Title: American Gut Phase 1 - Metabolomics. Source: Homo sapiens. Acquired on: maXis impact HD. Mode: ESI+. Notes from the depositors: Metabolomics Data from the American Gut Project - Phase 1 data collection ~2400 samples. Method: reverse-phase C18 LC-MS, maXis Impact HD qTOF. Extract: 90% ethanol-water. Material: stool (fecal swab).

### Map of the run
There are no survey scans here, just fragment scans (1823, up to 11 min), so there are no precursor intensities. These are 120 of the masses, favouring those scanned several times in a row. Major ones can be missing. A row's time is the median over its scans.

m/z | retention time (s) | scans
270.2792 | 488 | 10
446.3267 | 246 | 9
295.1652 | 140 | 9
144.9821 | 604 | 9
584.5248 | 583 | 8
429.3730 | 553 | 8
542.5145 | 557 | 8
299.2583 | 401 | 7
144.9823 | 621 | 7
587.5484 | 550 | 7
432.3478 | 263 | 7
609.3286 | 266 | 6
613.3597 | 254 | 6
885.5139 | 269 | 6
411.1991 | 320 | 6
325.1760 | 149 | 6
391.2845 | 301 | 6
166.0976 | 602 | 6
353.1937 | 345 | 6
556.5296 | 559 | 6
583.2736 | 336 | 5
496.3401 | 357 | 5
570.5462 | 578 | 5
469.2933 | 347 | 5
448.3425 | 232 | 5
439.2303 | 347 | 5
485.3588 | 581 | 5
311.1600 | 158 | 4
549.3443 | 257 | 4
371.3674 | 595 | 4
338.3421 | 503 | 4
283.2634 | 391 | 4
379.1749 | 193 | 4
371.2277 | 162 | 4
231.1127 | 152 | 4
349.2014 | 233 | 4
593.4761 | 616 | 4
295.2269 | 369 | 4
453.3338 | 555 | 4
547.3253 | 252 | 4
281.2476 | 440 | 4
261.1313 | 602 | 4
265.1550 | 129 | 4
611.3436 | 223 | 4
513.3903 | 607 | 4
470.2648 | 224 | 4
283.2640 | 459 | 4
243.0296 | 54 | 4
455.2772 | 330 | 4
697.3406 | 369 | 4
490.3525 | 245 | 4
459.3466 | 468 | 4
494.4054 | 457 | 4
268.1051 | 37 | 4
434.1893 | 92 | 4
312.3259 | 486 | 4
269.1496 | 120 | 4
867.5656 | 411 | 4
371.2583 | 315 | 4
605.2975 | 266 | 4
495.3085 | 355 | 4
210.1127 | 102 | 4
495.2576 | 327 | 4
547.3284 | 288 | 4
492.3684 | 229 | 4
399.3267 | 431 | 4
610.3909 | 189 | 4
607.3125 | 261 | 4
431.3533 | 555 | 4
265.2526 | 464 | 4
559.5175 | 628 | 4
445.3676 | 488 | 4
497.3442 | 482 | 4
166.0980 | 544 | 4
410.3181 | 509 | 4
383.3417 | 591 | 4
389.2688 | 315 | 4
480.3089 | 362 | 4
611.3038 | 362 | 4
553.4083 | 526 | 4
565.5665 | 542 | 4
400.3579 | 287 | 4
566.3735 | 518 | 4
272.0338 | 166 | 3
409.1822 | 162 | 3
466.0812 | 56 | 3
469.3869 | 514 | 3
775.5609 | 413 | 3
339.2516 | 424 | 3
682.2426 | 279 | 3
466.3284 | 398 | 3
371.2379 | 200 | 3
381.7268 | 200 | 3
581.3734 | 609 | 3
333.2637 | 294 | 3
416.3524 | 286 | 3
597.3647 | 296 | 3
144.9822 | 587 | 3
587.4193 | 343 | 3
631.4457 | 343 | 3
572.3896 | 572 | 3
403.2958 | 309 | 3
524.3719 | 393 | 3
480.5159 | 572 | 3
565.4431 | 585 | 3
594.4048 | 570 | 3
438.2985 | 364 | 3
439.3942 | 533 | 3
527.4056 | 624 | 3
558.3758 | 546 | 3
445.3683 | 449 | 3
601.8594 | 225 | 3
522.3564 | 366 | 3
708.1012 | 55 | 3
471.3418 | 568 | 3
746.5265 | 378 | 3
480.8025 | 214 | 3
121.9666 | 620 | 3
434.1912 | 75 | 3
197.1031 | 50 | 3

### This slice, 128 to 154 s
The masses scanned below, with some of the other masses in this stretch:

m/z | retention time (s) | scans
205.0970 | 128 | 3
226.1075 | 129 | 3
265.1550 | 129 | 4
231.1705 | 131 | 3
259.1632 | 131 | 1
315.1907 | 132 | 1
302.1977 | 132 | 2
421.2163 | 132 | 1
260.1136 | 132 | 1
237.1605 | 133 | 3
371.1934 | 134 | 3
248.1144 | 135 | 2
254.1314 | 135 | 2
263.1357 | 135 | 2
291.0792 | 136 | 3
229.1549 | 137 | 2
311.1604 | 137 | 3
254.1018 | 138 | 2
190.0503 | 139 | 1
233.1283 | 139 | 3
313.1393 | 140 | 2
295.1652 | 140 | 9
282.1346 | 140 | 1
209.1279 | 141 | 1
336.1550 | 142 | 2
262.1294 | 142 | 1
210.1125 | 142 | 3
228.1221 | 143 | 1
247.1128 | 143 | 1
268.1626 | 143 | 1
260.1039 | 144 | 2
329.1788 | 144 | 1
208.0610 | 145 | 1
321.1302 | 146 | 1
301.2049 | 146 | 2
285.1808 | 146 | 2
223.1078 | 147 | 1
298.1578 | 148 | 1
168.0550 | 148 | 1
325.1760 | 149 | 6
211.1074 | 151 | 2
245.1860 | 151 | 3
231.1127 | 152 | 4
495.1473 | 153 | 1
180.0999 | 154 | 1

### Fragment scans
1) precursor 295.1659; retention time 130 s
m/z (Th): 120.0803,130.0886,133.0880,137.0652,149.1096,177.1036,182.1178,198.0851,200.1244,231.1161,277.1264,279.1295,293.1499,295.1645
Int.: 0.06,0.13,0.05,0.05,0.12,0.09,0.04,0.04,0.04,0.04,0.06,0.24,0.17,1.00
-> Best ion formula, uncertain: C15H23N2O4+. A better scan would help confirm this.

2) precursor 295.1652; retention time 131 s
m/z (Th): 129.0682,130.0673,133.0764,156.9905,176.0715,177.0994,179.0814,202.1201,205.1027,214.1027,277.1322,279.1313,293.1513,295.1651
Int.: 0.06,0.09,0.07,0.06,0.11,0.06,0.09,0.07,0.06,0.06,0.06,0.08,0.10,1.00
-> Best ion formula, uncertain: C15H23N2O4+.

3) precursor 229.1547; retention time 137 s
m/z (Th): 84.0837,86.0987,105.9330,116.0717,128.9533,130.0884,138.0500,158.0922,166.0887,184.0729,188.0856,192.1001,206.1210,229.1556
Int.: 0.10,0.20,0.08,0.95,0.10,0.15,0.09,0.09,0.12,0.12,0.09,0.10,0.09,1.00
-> Likely formula C11H20N2O3 ([M+H]+, ion C11H21N2O3+). Estimated probability 0.84.
Assigned peaks: m/z 229.1556 C11H21N2O3+ precursor; m/z 116.0717 C5H10NO2+

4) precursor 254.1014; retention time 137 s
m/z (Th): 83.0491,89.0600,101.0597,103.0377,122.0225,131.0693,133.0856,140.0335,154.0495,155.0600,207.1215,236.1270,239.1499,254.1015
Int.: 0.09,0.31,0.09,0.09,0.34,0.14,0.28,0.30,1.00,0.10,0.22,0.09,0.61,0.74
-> Small ions: 101.0597 C5H9O2+, 89.0600 C4H9O2+, 83.0491 C5H7O+. Commonly read as 89.0600 (polyethylene glycol unit), though other structures fit. No formula scored well. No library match.

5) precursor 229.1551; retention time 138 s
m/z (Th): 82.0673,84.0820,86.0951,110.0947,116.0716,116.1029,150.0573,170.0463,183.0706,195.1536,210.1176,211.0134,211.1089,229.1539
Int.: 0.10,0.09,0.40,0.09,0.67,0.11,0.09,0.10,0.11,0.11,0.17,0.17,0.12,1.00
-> Composition C11H21N2O3+; not identified further. A better scan would help confirm this.

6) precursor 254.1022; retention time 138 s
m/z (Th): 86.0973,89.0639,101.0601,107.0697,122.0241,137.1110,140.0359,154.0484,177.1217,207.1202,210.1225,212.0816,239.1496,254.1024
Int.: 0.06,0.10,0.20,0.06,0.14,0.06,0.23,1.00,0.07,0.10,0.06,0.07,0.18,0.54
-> Composition C12H16NO5+; not identified further. A better scan would help confirm this.

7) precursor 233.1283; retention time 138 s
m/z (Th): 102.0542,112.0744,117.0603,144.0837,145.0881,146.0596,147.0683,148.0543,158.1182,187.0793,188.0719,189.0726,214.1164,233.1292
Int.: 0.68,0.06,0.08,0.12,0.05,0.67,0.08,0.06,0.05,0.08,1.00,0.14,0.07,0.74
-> Likely formula C13H16N2O2 ([M+H]+, ion C13H17N2O2+). A better scan would help confirm this. Estimated probability 0.93.
Structure candidates for C13H16N2O2 [M+H]+, most likely first: 2-(dimethylamino)-3-(1H-indol-3-yl)propanoic acid, CN(C)C(Cc1c[nH]c2ccccc12)C(=O)O: 0.48; not listed: 0.52
Assigned peaks: m/z 233.1292 C13H17N2O2+ precursor; m/z 146.0596 C9H8NO+; m/z 102.0542 C4H8NO2+

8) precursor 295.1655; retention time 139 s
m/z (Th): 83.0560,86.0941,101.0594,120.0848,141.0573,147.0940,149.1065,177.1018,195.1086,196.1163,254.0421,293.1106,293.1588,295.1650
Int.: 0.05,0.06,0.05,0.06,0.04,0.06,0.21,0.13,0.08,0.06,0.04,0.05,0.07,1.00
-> Composition C15H23N2O4+; not identified further. A better scan would help confirm this.

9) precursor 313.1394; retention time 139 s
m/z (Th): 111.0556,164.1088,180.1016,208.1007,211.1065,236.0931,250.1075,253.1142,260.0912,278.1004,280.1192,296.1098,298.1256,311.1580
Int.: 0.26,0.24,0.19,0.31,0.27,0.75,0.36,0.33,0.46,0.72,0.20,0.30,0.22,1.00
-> Best ion formula, uncertain: C14H21N2O6+.

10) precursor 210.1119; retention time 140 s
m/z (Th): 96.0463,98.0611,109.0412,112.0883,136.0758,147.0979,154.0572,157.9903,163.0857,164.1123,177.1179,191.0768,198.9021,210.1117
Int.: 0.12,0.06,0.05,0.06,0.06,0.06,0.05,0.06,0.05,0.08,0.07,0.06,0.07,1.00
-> Best ion formula, uncertain: C11H16NO3+. A better scan would help confirm this.

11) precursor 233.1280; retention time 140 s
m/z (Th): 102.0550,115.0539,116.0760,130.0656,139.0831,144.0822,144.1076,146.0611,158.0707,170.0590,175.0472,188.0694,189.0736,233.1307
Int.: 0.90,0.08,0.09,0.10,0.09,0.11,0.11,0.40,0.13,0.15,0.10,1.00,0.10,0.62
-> Precursor loses C2H7N to 188.0694. Small ions: 130.0656 C9H8N+, 115.0539 C9H7+, 102.0550 C4H8NO2+. No formula scored well. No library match.

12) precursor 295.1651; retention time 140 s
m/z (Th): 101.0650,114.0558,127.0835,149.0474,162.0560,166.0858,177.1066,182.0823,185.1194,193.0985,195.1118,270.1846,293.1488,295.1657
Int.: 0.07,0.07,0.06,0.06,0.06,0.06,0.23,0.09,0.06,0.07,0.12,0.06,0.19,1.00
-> Composition C15H23N2O4+; not identified further. A better scan would help confirm this.

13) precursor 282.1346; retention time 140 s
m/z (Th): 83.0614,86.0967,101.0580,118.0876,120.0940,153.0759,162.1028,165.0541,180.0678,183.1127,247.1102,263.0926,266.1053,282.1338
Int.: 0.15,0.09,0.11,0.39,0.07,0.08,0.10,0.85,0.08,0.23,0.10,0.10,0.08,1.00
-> Small ions: 162.1028 C9H12N3+, 86.0967 C5H12N+. No formula scored well. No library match.

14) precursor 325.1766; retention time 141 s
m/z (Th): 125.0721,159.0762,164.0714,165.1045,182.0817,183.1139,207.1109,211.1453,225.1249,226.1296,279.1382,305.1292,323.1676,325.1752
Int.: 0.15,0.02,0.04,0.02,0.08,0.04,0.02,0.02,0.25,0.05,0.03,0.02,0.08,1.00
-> Best ion formula, uncertain: C16H25N2O5+. A better scan would help confirm this.

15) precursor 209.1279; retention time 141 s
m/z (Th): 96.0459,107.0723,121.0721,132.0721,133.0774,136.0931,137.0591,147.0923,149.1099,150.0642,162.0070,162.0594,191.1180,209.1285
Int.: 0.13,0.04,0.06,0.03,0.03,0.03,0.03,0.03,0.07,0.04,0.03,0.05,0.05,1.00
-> Precursor loses H2O to 191.1180. Small ions: 147.0923 C9H11N2+. No formula scored well. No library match.

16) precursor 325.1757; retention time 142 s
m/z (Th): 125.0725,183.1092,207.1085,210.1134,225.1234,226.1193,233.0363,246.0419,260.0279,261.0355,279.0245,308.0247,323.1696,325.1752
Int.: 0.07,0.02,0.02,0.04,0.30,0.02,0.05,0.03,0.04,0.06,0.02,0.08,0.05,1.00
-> Best ion formula, uncertain: C16H25N2O5+. Estimated probability 0.61.
Assigned peaks: m/z 325.1752 C16H25N2O5+ precursor; m/z 225.1234 C11H17N2O3+; m/z 210.1134 C11H16NO3+

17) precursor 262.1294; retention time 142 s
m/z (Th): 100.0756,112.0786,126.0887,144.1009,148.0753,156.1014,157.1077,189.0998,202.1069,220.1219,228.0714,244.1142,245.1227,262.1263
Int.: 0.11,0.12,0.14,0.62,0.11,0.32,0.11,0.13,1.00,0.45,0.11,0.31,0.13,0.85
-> Precursor loses C6H10O5 to 100.0756. Small ions: 100.0756 C5H10NO+. No formula scored well. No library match.

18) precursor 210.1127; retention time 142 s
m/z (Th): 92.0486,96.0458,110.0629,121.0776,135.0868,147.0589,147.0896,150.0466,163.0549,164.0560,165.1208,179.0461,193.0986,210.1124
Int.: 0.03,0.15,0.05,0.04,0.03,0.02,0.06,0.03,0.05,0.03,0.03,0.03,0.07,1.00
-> Best ion formula, uncertain: C11H16NO3+.

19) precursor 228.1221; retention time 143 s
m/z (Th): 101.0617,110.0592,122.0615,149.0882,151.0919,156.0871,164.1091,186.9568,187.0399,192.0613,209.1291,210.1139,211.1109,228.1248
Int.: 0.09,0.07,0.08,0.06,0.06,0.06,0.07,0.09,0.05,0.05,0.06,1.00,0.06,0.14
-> Best ion formula, uncertain: C11H18NO4+. A better scan would help confirm this.

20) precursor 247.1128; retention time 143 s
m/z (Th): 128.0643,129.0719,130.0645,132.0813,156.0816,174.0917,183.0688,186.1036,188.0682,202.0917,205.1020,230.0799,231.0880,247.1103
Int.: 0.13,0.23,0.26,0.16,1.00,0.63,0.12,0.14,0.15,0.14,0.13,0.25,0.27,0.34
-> Precursor loses C2H2O to 205.1020, CH3NO to 202.0917. No formula scored well. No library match.

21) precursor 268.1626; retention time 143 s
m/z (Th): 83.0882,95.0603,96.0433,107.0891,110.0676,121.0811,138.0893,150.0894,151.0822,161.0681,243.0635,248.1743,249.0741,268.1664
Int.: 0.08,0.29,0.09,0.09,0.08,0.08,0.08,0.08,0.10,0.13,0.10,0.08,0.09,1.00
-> No formula scored well. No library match.

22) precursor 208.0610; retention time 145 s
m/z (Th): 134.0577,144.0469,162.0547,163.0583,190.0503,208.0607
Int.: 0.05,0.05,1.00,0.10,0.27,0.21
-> Best ion formula, uncertain: C10H10NO4+. A better scan would help confirm this. Estimated probability 0.68.
Structure candidates for C10H9NO4 [M+H]+, most likely first: 2-(6-hydroxy-2-oxo-1,3-dihydroindol-3-yl)acetic acid, O=C(O)CC1C(=O)Nc2cc(O)ccc21: 0.11; 2-(5-hydroxy-2-oxo-1,3-dihydroindol-3-yl)acetic acid, O=C(O)CC1C(=O)Nc2ccc(O)cc21 (in silico): 0.04; not listed: 0.85
Assigned peaks: m/z 208.0607 C10H10NO4+ precursor; m/z 190.0503 C10H8NO3+; m/z 162.0547 C9H8NO2+

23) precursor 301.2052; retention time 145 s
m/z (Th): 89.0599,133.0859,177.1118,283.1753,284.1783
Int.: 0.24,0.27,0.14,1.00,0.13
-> Small ions: 89.0599 C4H9O2+. Commonly read as 89.0599 (polyethylene glycol unit), though other structures fit. No formula scored well. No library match.

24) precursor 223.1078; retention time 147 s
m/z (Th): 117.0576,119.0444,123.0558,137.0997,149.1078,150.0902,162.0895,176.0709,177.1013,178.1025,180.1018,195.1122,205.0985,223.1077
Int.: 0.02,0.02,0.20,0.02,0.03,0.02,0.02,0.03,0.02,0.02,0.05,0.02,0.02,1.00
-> Likely formula C11H14N2O3 ([M+H]+, ion C11H15N2O3+). Estimated probability 0.82.
Assigned peaks: m/z 223.1077 C11H15N2O3+ precursor; m/z 195.1122 C10H15N2O2+; m/z 180.1018 C10H14NO2+; m/z 176.0709 C10H10NO2+; m/z 149.1078 C9H13N2+; m/z 123.0558 C6H7N2O+; m/z 119.0444 C3H7N2O3+; m/z 117.0576 C8H7N+•

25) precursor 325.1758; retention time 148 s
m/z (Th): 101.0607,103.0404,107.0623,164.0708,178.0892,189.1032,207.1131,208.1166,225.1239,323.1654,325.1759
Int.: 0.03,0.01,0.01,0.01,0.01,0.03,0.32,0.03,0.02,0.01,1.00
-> Likely formula C16H24N2O5 ([M+H]+, ion C16H25N2O5+). A better scan would help confirm this. Estimated probability 0.72.
Assigned peaks: m/z 325.1759 C16H25N2O5+ precursor; m/z 225.1239 C11H17N2O3+; m/z 207.1131 C11H15N2O2+; m/z 189.1032 C11H13N2O+; m/z 101.0607 C5H9O2+

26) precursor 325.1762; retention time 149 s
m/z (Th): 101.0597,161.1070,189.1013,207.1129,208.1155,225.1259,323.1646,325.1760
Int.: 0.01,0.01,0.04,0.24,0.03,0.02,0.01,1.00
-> Candidate ion formulas, none certain: C16H25N2O5+, score 0.18. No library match.

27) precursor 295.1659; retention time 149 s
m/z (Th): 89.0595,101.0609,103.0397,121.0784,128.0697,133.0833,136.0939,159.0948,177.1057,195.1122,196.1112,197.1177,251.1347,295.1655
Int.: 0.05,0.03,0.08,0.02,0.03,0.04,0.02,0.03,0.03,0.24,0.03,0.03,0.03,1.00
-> Likely formula C15H22N2O4 ([M+H]+, ion C15H23N2O4+). A better scan would help confirm this. Estimated probability 0.72.
Assigned peaks: m/z 195.1122 C10H15N2O2+; m/z 103.0397 C4H7O3+

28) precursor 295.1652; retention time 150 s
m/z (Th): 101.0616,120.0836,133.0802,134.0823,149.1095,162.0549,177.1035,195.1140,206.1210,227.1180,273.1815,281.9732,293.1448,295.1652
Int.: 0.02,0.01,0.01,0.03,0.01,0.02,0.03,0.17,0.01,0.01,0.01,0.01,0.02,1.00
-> Likely formula C15H22N2O4 ([M+H]+, ion C15H23N2O4+).

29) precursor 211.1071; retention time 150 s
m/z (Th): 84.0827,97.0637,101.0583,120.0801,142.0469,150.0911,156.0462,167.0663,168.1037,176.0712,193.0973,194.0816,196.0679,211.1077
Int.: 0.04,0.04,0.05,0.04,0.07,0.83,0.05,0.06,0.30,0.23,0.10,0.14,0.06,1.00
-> Best ion formula, uncertain: C10H15N2O3+. A better scan would help confirm this. Estimated probability 0.86.
Structure candidates for C10H14N2O3 [M+H]+, most likely first: NCCCCn1c(C=O)ccc1C(=O)O (in silico): 0.14; not listed: 0.86
Assigned peaks: m/z 211.1077 C10H15N2O3+ precursor; m/z 194.0816 C10H12NO3+; m/z 193.0973 C10H13N2O2+; m/z 176.0712 C10H10NO2+; m/z 150.0911 C9H12NO+; m/z 120.0801 C8H10N+

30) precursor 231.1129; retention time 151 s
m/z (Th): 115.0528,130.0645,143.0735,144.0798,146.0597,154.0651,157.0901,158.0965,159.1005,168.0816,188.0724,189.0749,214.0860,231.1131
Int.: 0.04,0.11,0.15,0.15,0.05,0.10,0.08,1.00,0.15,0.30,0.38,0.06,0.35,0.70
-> Likely Tetrahydroharman-3-carboxylic acid, CC1NC(C(=O)O)Cc2c1[nH]c1ccccc21 (C13H14N2O2, [M+H]+). Estimated probability 0.73. Class: Harmala alkaloids.
Structure candidates for C13H14N2O2 [M+H]+, most likely first: Tetrahydroharman-3-carboxylic acid, CC1NC(C(=O)O)Cc2c1[nH]c1ccccc21: 0.73; not listed: 0.27
Assigned peaks: m/z 231.1131 C13H15N2O2+ precursor; m/z 214.0860 C13H12NO2+; m/z 168.0816 C12H10N+; m/z 158.0965 C11H12N+; m/z 154.0651 C11H8N+; m/z 146.0597 C9H8NO+; m/z 143.0735 C10H9N+•; m/z 130.0645 C9H8N+ indolylmethyl (quinolinium)

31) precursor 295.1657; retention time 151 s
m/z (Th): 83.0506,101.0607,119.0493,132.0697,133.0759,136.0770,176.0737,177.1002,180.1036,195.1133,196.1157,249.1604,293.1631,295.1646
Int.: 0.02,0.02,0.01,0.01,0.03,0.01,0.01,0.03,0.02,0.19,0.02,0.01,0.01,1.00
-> Likely formula C15H22N2O4 ([M+H]+, ion C15H23N2O4+). A better scan would help confirm this. Estimated probability 0.77.
Assigned peaks: m/z 295.1646 C15H23N2O4+ precursor; m/z 195.1133 C10H15N2O2+; m/z 133.0759 C8H9N2+; m/z 119.0493 C8H7O+; m/z 101.0607 C5H9O2+

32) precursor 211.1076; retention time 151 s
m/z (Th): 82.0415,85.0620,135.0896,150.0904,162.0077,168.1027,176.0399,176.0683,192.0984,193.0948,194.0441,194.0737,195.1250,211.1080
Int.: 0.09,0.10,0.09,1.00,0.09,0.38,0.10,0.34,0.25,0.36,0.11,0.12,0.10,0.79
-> Composition C10H15N2O3+; not identified further. A better scan would help confirm this.

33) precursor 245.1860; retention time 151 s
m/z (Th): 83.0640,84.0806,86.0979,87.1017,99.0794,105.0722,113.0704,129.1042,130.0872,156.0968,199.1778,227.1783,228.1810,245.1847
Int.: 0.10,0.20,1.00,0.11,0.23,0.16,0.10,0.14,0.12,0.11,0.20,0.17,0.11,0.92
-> Composition C12H25N2O3+; not identified further.

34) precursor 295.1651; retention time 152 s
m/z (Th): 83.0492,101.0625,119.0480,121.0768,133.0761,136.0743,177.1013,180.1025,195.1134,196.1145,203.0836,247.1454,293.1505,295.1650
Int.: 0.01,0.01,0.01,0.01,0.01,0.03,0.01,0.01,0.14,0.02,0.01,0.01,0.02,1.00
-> Best ion formula, uncertain: C15H23N2O4+. Estimated probability 0.61.
Assigned peaks: m/z 295.1650 C15H23N2O4+ precursor; m/z 195.1134 C10H15N2O2+; m/z 180.1025 C10H14NO2+; m/z 133.0761 C8H9N2+; m/z 121.0768 C7H9N2+; m/z 83.0492 C5H7O+

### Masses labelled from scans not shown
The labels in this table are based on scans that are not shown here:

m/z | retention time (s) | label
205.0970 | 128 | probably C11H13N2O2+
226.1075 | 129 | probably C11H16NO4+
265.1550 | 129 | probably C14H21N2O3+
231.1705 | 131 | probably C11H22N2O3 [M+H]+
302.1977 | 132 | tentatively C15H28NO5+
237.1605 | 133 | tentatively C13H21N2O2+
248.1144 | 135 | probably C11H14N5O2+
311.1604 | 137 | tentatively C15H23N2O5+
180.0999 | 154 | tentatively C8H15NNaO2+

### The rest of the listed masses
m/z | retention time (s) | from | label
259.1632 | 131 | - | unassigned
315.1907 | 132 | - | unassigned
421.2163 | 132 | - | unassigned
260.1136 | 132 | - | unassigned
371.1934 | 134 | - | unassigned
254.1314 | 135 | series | likely a PEG-type polymer or detergent, one of a series 44.026 Da apart in neutral mass
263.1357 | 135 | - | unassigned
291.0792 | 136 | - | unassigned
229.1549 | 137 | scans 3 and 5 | probably C11H20N2O3 [M+H]+
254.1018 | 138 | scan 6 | probably C12H16NO5+
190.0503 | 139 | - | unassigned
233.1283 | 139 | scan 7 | probably C13H16N2O2 [M+H]+
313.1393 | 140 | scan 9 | tentatively C14H21N2O6+
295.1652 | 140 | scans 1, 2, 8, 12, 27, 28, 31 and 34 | probably C15H22N2O4 [M+H]+
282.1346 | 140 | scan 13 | unassigned
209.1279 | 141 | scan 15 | unassigned
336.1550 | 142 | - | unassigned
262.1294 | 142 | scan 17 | unassigned
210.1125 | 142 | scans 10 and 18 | tentatively C11H16NO3+
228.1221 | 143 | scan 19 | tentatively C11H18NO4+
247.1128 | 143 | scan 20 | unassigned
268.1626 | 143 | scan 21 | unassigned
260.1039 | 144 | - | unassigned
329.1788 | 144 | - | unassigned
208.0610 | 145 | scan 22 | tentatively C10H10NO4+
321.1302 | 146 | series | likely a PEG-type polymer or detergent, one of a series 44.026 Da apart in neutral mass
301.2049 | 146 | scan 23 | unassigned
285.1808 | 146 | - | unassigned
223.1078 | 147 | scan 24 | probably C11H14N2O3 [M+H]+
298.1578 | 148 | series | likely a PEG-type polymer or detergent, one of a series 44.026 Da apart in neutral mass
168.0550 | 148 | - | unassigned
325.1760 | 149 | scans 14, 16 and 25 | probably C16H24N2O5 [M+H]+
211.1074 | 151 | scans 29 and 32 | tentatively C10H15N2O3+
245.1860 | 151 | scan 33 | probably C12H25N2O3+
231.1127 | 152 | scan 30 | likely Tetrahydroharman-3-carboxylic acid, C13H14N2O2 [M+H]+
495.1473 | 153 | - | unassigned